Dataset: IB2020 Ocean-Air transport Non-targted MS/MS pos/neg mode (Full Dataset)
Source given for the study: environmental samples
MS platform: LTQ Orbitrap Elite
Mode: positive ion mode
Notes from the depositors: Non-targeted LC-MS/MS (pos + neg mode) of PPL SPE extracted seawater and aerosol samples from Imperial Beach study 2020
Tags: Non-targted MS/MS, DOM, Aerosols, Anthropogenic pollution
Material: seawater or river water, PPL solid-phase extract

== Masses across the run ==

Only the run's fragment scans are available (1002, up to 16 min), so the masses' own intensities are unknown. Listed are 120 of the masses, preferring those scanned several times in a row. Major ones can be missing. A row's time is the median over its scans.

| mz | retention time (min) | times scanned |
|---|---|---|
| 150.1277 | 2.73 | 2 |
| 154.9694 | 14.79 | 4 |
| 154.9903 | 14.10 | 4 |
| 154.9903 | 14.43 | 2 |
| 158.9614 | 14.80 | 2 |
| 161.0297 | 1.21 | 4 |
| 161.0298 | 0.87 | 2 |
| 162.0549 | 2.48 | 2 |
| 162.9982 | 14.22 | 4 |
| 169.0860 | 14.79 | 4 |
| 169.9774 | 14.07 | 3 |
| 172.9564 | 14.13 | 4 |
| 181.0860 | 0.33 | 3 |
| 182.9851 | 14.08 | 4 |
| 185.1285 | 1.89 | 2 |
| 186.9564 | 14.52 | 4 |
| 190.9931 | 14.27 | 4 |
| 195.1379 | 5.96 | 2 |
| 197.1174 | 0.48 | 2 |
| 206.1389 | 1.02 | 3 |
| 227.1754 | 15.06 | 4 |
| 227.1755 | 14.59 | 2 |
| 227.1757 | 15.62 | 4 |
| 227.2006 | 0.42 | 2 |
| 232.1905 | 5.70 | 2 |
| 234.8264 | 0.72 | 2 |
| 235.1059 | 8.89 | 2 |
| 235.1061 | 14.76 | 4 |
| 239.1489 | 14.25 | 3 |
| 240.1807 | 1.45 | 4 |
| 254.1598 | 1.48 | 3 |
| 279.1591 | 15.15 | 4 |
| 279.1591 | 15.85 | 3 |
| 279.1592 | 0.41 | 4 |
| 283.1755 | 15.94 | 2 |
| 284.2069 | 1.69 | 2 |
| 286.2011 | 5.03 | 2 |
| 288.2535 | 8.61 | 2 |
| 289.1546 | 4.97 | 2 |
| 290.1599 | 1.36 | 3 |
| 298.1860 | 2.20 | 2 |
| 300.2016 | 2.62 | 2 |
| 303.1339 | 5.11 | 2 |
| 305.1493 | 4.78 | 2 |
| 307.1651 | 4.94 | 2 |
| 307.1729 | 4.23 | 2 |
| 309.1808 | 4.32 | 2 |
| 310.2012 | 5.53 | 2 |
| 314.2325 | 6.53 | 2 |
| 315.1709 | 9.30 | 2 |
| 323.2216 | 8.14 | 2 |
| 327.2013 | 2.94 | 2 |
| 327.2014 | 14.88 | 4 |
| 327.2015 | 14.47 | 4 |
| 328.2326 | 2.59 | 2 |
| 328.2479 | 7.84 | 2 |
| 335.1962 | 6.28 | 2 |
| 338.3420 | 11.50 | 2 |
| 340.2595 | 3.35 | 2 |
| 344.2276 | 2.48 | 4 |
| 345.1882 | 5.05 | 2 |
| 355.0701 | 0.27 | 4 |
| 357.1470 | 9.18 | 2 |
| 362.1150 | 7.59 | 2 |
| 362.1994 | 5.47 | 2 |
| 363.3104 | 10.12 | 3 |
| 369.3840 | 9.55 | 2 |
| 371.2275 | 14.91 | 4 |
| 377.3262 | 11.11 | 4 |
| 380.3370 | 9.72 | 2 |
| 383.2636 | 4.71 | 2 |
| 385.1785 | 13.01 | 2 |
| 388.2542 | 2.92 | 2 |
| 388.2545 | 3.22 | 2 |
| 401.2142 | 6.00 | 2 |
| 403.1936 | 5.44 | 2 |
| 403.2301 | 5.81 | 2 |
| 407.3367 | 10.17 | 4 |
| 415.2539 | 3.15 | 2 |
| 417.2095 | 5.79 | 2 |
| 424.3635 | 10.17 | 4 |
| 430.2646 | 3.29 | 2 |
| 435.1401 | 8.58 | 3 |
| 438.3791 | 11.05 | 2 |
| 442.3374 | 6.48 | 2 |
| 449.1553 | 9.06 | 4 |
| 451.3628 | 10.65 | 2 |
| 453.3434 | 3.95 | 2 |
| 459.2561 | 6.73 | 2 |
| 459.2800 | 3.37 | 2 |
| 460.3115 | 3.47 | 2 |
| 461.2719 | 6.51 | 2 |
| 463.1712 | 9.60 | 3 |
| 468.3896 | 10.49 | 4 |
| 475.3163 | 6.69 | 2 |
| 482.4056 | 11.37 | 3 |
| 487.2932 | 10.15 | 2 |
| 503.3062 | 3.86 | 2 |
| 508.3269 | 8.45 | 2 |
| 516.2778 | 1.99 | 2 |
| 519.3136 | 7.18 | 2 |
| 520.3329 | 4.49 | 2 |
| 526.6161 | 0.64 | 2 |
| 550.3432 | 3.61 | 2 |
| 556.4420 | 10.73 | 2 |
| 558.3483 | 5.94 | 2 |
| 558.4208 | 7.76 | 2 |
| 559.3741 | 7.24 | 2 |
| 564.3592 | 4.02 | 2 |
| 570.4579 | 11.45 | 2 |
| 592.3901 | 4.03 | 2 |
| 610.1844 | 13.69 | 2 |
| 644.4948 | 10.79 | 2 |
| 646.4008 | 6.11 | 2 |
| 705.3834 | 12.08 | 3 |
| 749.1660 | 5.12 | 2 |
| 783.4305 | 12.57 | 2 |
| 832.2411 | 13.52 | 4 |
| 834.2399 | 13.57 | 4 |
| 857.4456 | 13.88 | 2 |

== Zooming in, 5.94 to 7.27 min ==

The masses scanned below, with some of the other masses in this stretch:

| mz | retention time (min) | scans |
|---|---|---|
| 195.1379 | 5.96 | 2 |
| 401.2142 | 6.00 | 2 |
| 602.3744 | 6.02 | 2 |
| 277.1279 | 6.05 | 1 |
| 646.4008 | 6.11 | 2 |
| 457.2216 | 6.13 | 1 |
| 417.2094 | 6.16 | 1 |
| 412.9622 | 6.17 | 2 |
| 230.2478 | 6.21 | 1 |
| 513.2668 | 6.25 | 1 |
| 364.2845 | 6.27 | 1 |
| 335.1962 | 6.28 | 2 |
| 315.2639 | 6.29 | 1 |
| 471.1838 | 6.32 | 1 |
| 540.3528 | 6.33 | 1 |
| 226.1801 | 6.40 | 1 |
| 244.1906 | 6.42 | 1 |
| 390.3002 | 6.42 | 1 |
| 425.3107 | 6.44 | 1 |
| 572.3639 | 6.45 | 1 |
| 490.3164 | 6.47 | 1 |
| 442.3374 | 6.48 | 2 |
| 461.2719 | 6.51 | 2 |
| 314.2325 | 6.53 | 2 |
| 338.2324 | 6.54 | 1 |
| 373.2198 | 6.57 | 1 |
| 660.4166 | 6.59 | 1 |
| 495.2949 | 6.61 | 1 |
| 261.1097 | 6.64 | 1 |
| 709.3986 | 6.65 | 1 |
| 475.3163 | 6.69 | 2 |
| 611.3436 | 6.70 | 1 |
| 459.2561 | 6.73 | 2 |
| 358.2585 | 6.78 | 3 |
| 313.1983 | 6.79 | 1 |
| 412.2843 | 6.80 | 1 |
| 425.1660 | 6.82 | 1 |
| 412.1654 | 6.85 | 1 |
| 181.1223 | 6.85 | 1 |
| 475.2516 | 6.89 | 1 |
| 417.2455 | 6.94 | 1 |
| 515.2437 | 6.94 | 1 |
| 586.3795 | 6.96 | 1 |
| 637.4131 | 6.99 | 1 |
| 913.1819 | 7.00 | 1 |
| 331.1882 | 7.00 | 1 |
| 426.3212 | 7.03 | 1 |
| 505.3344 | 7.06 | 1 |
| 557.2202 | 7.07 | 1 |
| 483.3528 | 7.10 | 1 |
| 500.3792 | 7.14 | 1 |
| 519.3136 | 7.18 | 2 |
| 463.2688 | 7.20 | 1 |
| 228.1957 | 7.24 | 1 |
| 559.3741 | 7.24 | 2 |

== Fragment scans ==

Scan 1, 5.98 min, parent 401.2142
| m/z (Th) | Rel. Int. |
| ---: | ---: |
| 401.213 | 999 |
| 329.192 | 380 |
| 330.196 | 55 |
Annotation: Ion C18H34NaO8+, likely [M+Na]+ of C18H34O8; structure open. Estimated probability 0.85.
Peaks: m/z 329.192 C15H30NaO6+ loss of C3H4O2 | m/z 401.213 precursor

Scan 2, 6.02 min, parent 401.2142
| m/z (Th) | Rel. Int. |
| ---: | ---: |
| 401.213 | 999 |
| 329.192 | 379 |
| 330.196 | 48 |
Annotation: Ion C18H34NaO8+, likely [M+Na]+ of C18H34O8; structure open. Estimated probability 0.85.
Peaks: m/z 329.192 C15H30NaO6+ loss of C3H4O2 | m/z 401.213 precursor

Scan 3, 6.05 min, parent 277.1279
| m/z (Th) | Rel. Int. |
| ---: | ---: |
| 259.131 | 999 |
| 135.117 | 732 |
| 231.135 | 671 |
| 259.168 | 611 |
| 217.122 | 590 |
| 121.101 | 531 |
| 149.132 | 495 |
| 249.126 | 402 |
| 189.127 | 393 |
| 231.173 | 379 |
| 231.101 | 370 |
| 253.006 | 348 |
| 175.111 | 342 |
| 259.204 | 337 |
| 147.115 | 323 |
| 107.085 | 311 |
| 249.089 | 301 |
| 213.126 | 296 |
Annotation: Best ion formula, uncertain: C12H21O7+. A better scan would help confirm this.

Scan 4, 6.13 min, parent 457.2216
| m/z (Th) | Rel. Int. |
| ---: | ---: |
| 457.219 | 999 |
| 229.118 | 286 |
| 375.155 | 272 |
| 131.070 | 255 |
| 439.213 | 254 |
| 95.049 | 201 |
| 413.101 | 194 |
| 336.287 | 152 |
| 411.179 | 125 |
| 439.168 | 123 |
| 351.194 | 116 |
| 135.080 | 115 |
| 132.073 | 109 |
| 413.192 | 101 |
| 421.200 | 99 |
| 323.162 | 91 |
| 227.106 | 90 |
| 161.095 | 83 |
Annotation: Best ion formula, uncertain: C26H33O7+. Estimated probability 0.59.
Peaks: m/z 95.049 C6H7O+ | m/z 131.070 C6H11O3+ | m/z 135.080 C9H11O+ | m/z 161.095 C11H13O+ | m/z 227.106 C15H15O2+ | m/z 351.194 C23H27O3+ | m/z 411.179 C24H27O6+ loss of C2H6O | m/z 421.200 C26H29O5+ loss of 2 H2O | m/z 457.219 precursor

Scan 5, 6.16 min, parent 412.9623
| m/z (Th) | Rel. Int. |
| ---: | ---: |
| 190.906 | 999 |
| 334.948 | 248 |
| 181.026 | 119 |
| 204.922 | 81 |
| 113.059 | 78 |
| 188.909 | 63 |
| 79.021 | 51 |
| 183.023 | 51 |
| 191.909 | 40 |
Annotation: Reads as inorganic or metal-containing ion. Estimated probability 0.80.

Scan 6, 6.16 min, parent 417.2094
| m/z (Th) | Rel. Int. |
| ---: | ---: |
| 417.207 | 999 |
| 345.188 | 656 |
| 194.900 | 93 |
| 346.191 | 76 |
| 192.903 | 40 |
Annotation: Ion C18H34NaO9+, likely [M+Na]+ of C18H34O9; structure open. Another ion of the same compound would help confirm this. Estimated probability 0.73.
Peaks: m/z 345.188 C15H30NaO7+ loss of C3H4O2 | m/z 417.207 precursor

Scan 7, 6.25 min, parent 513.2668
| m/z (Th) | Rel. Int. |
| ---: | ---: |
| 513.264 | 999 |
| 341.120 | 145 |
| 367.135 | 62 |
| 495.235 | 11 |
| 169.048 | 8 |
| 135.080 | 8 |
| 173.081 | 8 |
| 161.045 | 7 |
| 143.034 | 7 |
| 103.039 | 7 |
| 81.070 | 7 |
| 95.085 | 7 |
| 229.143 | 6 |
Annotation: [M+Na]+ of C24H42O10; best candidate, uncertain: OCCOCCOCCOCCOCCOCCOCCOCCOCCOc1ccccc1. Estimated probability 0.70. Class: Phenol ethers. Another ion of the same compound would help confirm this.
Peaks: m/z 81.070 C6H9+ | m/z 95.085 C7H11+ | m/z 103.039 C4H7O3+ | m/z 135.080 C9H11O+ | m/z 143.034 C6H7O4+ | m/z 161.045 C6H9O5+ | m/z 169.048 C6H10NaO4+ | m/z 173.081 C8H13O4+ | m/z 229.143 C12H21O4+ | m/z 341.120 C14H22NaO8+ | m/z 367.135 C16H24NaO8+ | m/z 513.264 precursor

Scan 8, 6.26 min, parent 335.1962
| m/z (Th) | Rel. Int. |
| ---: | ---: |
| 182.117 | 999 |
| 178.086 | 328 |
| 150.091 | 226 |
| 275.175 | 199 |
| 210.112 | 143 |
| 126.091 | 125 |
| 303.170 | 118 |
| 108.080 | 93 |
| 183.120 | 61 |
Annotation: Ion C18H27N2O4+, likely [M+H]+ of C18H26N2O4; structure open. Estimated probability 0.85.
Peaks: m/z 108.080 C7H10N+ | m/z 126.091 C7H12NO+ | m/z 150.091 C9H12NO+ | m/z 178.086 C10H12NO2+ | m/z 182.117 C10H16NO2+ | m/z 210.112 C11H16NO3+ | m/z 275.175 C16H23N2O2+ loss of C2H4O2 | m/z 303.170 C17H23N2O3+ loss of CH4O

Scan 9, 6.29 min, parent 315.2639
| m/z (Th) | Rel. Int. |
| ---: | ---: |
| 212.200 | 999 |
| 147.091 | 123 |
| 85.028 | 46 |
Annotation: [M+H]+ of C17H34N2O3, probably 2-[3-(decanoylamino)propyl-dimethylazaniumyl]acetate, CCCCCCCCCC(=O)NCCC[N+](C)(C)CC(=O)[O-]. Estimated probability 0.70.
Peaks: m/z 85.028 C4H5O2+ | m/z 147.091 C9H11N2+ | m/z 212.200 C13H26NO+ from *CCCNC(=O)CCCCCCCCC
Chance of each structure for C17H34N2O3 [M+H]+: 70% 2-[3-(decanoylamino)propyl-dimethylazaniumyl]acetate, CCCCCCCCCC(=O)NCCC[N+](C)(C)CC(=O)[O-] | 30% none of these

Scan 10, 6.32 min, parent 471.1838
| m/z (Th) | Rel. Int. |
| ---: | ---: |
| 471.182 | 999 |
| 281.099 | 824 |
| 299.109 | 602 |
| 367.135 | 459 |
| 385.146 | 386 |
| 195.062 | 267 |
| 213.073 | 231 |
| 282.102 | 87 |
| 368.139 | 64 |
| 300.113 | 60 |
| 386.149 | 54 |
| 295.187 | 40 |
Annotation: [M+Na]+ of C20H32O11, probably CC(O)CC(=O)OC(C)CC(=O)OC(C)CC(=O)OC(C)CC(=O)OC(C)CC(=O)O. Estimated probability 0.78. Class: Carboxylic acids and derivatives.
Peaks: m/z 195.062 C8H12NaO4+ | m/z 213.073 C8H14NaO5+ | m/z 281.099 C12H18NaO6+ | m/z 295.187 C15H28NaO4+ | m/z 299.109 C12H20NaO7+ | m/z 367.135 C16H24NaO8+ | m/z 385.146 C16H26NaO9+ loss of C4H6O2 | m/z 471.182 precursor
Chance of each structure for C20H32O11 [M+Na]+: 78% CC(O)CC(=O)OC(C)CC(=O)OC(C)CC(=O)OC(C)CC(=O)OC(C)CC(=O)O | 22% none of these

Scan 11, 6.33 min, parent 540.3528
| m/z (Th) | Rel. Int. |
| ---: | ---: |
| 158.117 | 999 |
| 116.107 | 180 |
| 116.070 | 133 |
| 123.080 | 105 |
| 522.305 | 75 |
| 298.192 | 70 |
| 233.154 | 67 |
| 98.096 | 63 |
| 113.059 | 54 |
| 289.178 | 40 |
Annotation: Ion C29H50NO8+, likely [M+H]+ of C29H49NO8; structure open. Estimated probability 0.84.
Peaks: m/z 98.096 C6H12N+ | m/z 113.059 C6H9O2+ | m/z 116.070 C5H10NO2+ | m/z 116.107 C6H14NO+ | m/z 123.080 C8H11O+ | m/z 158.117 C8H16NO2+ | m/z 289.178 C18H25O3+
Chance of each structure: 17% Erythralosamine, CCC1OC(=O)C(C)C(O)C(C)C(OC2OC(C)CC(N(C)C)C2O)C2(C)CC(C)C3(OC1(C)C=C3C)O2 as [M+H]+ | 12% CCC1OC(=O)C(C)C(=O)C(C)C(OC2OC(C)CC(N(C)C)C2O)C(C)CC(C)C(=O)C(C)=CC1(C)O as [M+H]+ | 7% CCC(O)C(C)(O)C1OC(=O)C(C)C(O)C(C)C(OC2OC(C)CC(N(C)C)C2O)C2(C)CC(C)=C(O2)C1C as [M+H-H2O]+ | 64% none of these

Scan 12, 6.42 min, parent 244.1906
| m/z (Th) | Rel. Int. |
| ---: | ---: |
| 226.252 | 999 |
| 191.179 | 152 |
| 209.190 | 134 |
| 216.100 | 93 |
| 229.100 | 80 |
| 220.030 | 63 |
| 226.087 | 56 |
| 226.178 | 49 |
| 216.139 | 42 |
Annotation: The ion is C13H26NO3+. A better scan would help confirm this.

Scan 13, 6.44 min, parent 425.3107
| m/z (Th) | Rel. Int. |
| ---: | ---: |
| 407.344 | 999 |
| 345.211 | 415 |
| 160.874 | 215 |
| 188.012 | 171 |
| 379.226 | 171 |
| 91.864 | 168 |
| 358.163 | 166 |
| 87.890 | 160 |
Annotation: The ion is C21H45O8+. A better scan would help confirm this.

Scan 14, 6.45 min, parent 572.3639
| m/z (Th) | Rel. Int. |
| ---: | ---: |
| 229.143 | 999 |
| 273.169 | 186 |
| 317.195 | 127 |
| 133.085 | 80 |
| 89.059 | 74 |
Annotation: [M+NH4]+ of C26H50O12; best candidate, uncertain: O=C(CCCCCCCCC(=O)OCCOCCOCCOCCO)OCCOCCOCCOCCO. Estimated probability 0.67.
Peaks: m/z 89.059 C4H9O2+ | m/z 133.085 C6H13O3+ | m/z 229.143 C12H21O4+ | m/z 273.169 C14H25O5+
Chance of each structure for C26H50O12 [M+NH4]+: 67% O=C(CCCCCCCCC(=O)OCCOCCOCCOCCO)OCCOCCOCCOCCO | 33% none of these

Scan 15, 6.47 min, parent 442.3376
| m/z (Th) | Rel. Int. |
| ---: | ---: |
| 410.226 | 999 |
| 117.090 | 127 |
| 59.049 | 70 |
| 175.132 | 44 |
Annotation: The ion is C21H48NO8+. Some main peaks are unassigned, so the spectrum may be mixed.

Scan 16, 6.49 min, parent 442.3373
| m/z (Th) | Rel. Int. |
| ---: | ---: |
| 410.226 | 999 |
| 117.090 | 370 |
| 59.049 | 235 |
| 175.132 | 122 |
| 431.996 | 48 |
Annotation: The ion is C21H48NO8+.

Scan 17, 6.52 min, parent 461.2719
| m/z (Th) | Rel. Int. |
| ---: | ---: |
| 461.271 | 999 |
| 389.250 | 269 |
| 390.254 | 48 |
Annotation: Tentatively CCCCCCOCCOCCOCCOCCOCCOCCOCCC(=O)O or a related isomer (C21H42O9, [M+Na]+). Estimated probability 0.51. Class: Carboxylic acids and derivatives.
Peaks: m/z 389.250 C18H38NaO7+ loss of C3H4O2 | m/z 461.271 precursor
Chance of each structure for C21H42O9 [M+Na]+: 38% CCCCCCOCCOCCOCCOCCOCCOCCOCCC(=O)O | 17% CC(O)COC(C)COC(C)COC(C)COC(C)COC(C)COCCC(=O)O | 3% CC(O)COC(C)COC(C)COC(C)COC(C)COC(C)COC(C)C(=O)O (in silico) | 42% none of these

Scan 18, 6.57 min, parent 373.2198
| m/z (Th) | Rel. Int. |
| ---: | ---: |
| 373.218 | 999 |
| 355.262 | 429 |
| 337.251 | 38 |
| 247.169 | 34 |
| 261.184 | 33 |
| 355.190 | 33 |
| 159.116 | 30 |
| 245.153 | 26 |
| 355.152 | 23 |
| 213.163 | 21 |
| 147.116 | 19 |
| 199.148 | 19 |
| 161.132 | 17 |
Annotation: Best ion formula, uncertain: C17H34NaO7+. A better scan would help confirm this.

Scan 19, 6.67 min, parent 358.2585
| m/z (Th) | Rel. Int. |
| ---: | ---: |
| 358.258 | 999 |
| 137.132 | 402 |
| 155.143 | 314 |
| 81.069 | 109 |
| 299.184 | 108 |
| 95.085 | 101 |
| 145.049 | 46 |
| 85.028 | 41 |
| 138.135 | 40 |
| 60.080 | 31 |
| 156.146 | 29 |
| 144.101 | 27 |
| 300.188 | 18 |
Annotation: Best ion formula, uncertain: C19H36NO5+. Estimated probability 0.64.
Peaks: m/z 60.080 C3H10N+ | m/z 81.069 C6H9+ | m/z 85.028 C4H5O2+ | m/z 95.085 C7H11+ | m/z 137.132 C10H17+ | m/z 144.101 C7H14NO2+ | m/z 145.049 C6H9O4+ | m/z 155.143 C10H19O+ | m/z 299.184 C16H27O5+ loss of C3H9N | m/z 358.258 precursor

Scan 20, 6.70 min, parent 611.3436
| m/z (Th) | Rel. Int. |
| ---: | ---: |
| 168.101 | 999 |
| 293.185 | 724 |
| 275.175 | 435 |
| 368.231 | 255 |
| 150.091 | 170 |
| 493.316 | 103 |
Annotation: Ion C33H47N4O7+, likely [M+H]+ of C33H46N4O7; structure open. Estimated probability 0.85. Class: Tetrapyrroles and derivatives. A better scan would help confirm this.
Peaks: m/z 150.091 C9H12NO+ | m/z 168.101 C9H14NO2+ | m/z 275.175 C16H23N2O2+ | m/z 293.185 C16H25N2O3+ | m/z 368.231 C22H30N3O2+

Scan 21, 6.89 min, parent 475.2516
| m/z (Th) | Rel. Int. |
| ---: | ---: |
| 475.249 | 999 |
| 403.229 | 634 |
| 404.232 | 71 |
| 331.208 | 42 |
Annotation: Best ion formula, uncertain: C21H40NaO10+. Estimated probability 0.56.
Peaks: m/z 331.208 C15H32NaO6+ | m/z 403.229 C18H36NaO8+ loss of C3H4O2 | m/z 475.249 precursor
Chance of each structure for C21H40O10 [M+Na]+: 10% CCCCCC(=O)OCCOCCOCCOCCOCCOCCOCCC(=O)O | 4% C=CC(=O)OCCOCCOCCOCCOCCOCCOCCOCCOCC | 86% none of these

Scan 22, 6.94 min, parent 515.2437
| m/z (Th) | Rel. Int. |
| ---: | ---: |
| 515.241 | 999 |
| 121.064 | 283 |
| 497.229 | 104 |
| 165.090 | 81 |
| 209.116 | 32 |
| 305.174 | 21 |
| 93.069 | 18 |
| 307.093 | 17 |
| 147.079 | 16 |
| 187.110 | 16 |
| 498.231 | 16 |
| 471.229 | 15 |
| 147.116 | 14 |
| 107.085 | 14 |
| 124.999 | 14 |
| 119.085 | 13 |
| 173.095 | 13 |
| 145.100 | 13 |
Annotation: By mass alone: 165.090 C10H13O2+, 121.064 C8H9O+. Formula: undetermined. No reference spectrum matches.

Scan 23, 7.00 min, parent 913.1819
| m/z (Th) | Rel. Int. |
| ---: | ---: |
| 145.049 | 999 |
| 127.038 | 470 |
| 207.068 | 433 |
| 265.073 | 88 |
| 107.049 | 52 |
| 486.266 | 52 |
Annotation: By mass alone: 145.049 C6H9O4+, 127.038 C6H7O3+, 107.049 C7H7O+. Formula: undetermined. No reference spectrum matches.

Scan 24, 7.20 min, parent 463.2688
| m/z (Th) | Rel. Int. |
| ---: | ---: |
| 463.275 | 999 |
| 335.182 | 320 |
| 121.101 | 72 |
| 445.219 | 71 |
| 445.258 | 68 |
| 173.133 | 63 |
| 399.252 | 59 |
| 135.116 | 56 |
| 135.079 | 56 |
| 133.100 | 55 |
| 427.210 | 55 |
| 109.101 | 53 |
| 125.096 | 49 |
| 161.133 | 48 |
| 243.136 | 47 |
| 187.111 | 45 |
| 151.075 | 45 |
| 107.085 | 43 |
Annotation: Losses from the precursor: CH2O2 + H2O to 399.252. By mass alone: 135.116 C10H15+, 133.100 C10H13+, 125.096 C8H13O+, 121.101 C9H13+, 109.101 C8H13+, 107.085 C8H11+. Formula: undetermined. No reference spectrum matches.

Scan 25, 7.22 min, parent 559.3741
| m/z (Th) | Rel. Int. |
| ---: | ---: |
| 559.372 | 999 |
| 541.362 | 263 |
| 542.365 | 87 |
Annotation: Best ion formula, uncertain: C32H51N2O6+. Estimated probability 0.57.
Peaks: m/z 541.362 C32H49N2O5+ loss of H2O | m/z 559.372 precursor
Chance of each structure for C32H50N2O6 [M+H]+: 12% CC1CC(C)CC(C)C(O)C(C#N)=CC=CCC(C2CCCC2C(=O)N2CCOCC2)OC(=O)CC(O)C(C)C1 | 4% CC1(C)CC(C(CC(=O)O)NC(=O)CON=C2C=C3CCC4C(CCC5(C)C4CCC5(C)O)C3(C)CC2)CCO1 | 84% none of these

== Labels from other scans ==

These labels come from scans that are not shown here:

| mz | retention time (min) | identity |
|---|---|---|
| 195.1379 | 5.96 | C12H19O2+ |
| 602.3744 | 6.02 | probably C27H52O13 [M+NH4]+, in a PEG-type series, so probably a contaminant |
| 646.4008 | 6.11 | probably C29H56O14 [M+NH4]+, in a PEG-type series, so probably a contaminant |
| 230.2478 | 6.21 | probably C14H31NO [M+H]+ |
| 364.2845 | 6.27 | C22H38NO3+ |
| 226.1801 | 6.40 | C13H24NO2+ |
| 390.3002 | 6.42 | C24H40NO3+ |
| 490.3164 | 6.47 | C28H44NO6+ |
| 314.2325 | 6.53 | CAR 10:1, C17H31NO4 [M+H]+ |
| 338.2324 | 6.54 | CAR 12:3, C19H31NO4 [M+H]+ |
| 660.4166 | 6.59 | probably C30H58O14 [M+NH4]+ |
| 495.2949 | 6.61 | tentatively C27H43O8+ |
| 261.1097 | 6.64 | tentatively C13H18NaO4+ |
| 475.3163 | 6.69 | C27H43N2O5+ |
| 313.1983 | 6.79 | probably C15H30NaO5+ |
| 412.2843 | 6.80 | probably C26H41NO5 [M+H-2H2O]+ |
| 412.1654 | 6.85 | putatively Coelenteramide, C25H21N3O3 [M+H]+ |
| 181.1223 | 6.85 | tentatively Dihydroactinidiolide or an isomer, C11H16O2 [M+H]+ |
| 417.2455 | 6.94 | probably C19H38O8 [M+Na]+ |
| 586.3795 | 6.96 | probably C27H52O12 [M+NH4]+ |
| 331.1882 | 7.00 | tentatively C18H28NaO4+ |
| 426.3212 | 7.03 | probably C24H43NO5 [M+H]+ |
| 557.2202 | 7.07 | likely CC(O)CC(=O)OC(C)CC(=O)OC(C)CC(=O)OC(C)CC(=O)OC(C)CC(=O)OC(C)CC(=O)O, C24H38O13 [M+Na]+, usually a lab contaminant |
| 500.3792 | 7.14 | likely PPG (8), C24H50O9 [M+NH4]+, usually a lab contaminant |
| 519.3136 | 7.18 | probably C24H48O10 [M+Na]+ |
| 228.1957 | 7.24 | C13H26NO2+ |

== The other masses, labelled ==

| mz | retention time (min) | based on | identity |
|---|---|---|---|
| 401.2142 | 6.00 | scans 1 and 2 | probably C18H34O8 [M+Na]+ |
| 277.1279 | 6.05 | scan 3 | tentatively C12H21O7+ |
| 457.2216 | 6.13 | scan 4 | tentatively C26H33O7+ |
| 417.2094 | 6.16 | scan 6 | probably C18H34O9 [M+Na]+ |
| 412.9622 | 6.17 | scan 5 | probably an inorganic or metal-containing ion |
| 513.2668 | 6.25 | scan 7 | tentatively OCCOCCOCCOCCOCCOCCOCCOCCOCCOc1ccccc1, C24H42O10 [M+Na]+, usually a lab contaminant |
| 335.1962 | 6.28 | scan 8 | probably C18H26N2O4 [M+H]+ |
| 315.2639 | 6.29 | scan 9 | likely 2-[3-(decanoylamino)propyl-dimethylazaniumyl]acetate, C17H34N2O3 [M+H]+, usually a lab contaminant |
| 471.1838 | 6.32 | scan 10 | likely CC(O)CC(=O)OC(C)CC(=O)OC(C)CC(=O)OC(C)CC(=O)OC(C)CC(=O)O, C20H32O11 [M+Na]+ |
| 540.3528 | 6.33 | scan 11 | probably C29H49NO8 [M+H]+ |
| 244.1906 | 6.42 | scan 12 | probably C13H26NO3+ |
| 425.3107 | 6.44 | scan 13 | probably C21H45O8+ |
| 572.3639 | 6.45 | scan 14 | tentatively O=C(CCCCCCCCC(=O)OCCOCCOCCOCCO)OCCOCCOCCOCCO, C26H50O12 [M+NH4]+, usually a lab contaminant |
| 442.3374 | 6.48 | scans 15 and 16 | probably C21H48NO8+ (the spectrum may be mixed) |
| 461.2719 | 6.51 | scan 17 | tentatively CCCCCCOCCOCCOCCOCCOCCOCCOCCC(=O)O or an isomer, C21H42O9 [M+Na]+, usually a lab contaminant |
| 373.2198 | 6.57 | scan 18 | tentatively C17H34NaO7+ |
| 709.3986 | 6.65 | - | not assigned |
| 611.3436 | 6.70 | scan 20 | probably C33H46N4O7 [M+H]+ |
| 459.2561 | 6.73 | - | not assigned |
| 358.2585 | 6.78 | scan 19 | tentatively C19H36NO5+ |
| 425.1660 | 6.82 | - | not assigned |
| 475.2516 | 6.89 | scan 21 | tentatively C21H40NaO10+ |
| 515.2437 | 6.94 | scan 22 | not assigned |
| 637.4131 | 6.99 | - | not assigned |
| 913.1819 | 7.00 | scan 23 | not assigned |
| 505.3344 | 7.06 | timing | probably [M+Na]+ of the molecule that gives 500.3792 (likely PPG (8)), usually a lab contaminant |
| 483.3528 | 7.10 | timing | probably [M+H]+ of the molecule that gives 500.3792 (likely PPG (8)), usually a lab contaminant |
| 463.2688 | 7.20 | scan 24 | not assigned |
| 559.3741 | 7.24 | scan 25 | tentatively C32H51N2O6+ |

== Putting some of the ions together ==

- At 7.14 min, 3 masses probably come from one molecule, likely PPG (8) (C24H50O9), usually a lab contaminant: 500.3792 [M+NH4]+, 483.3528 [M+H]+ and 505.3344 [M+Na]+.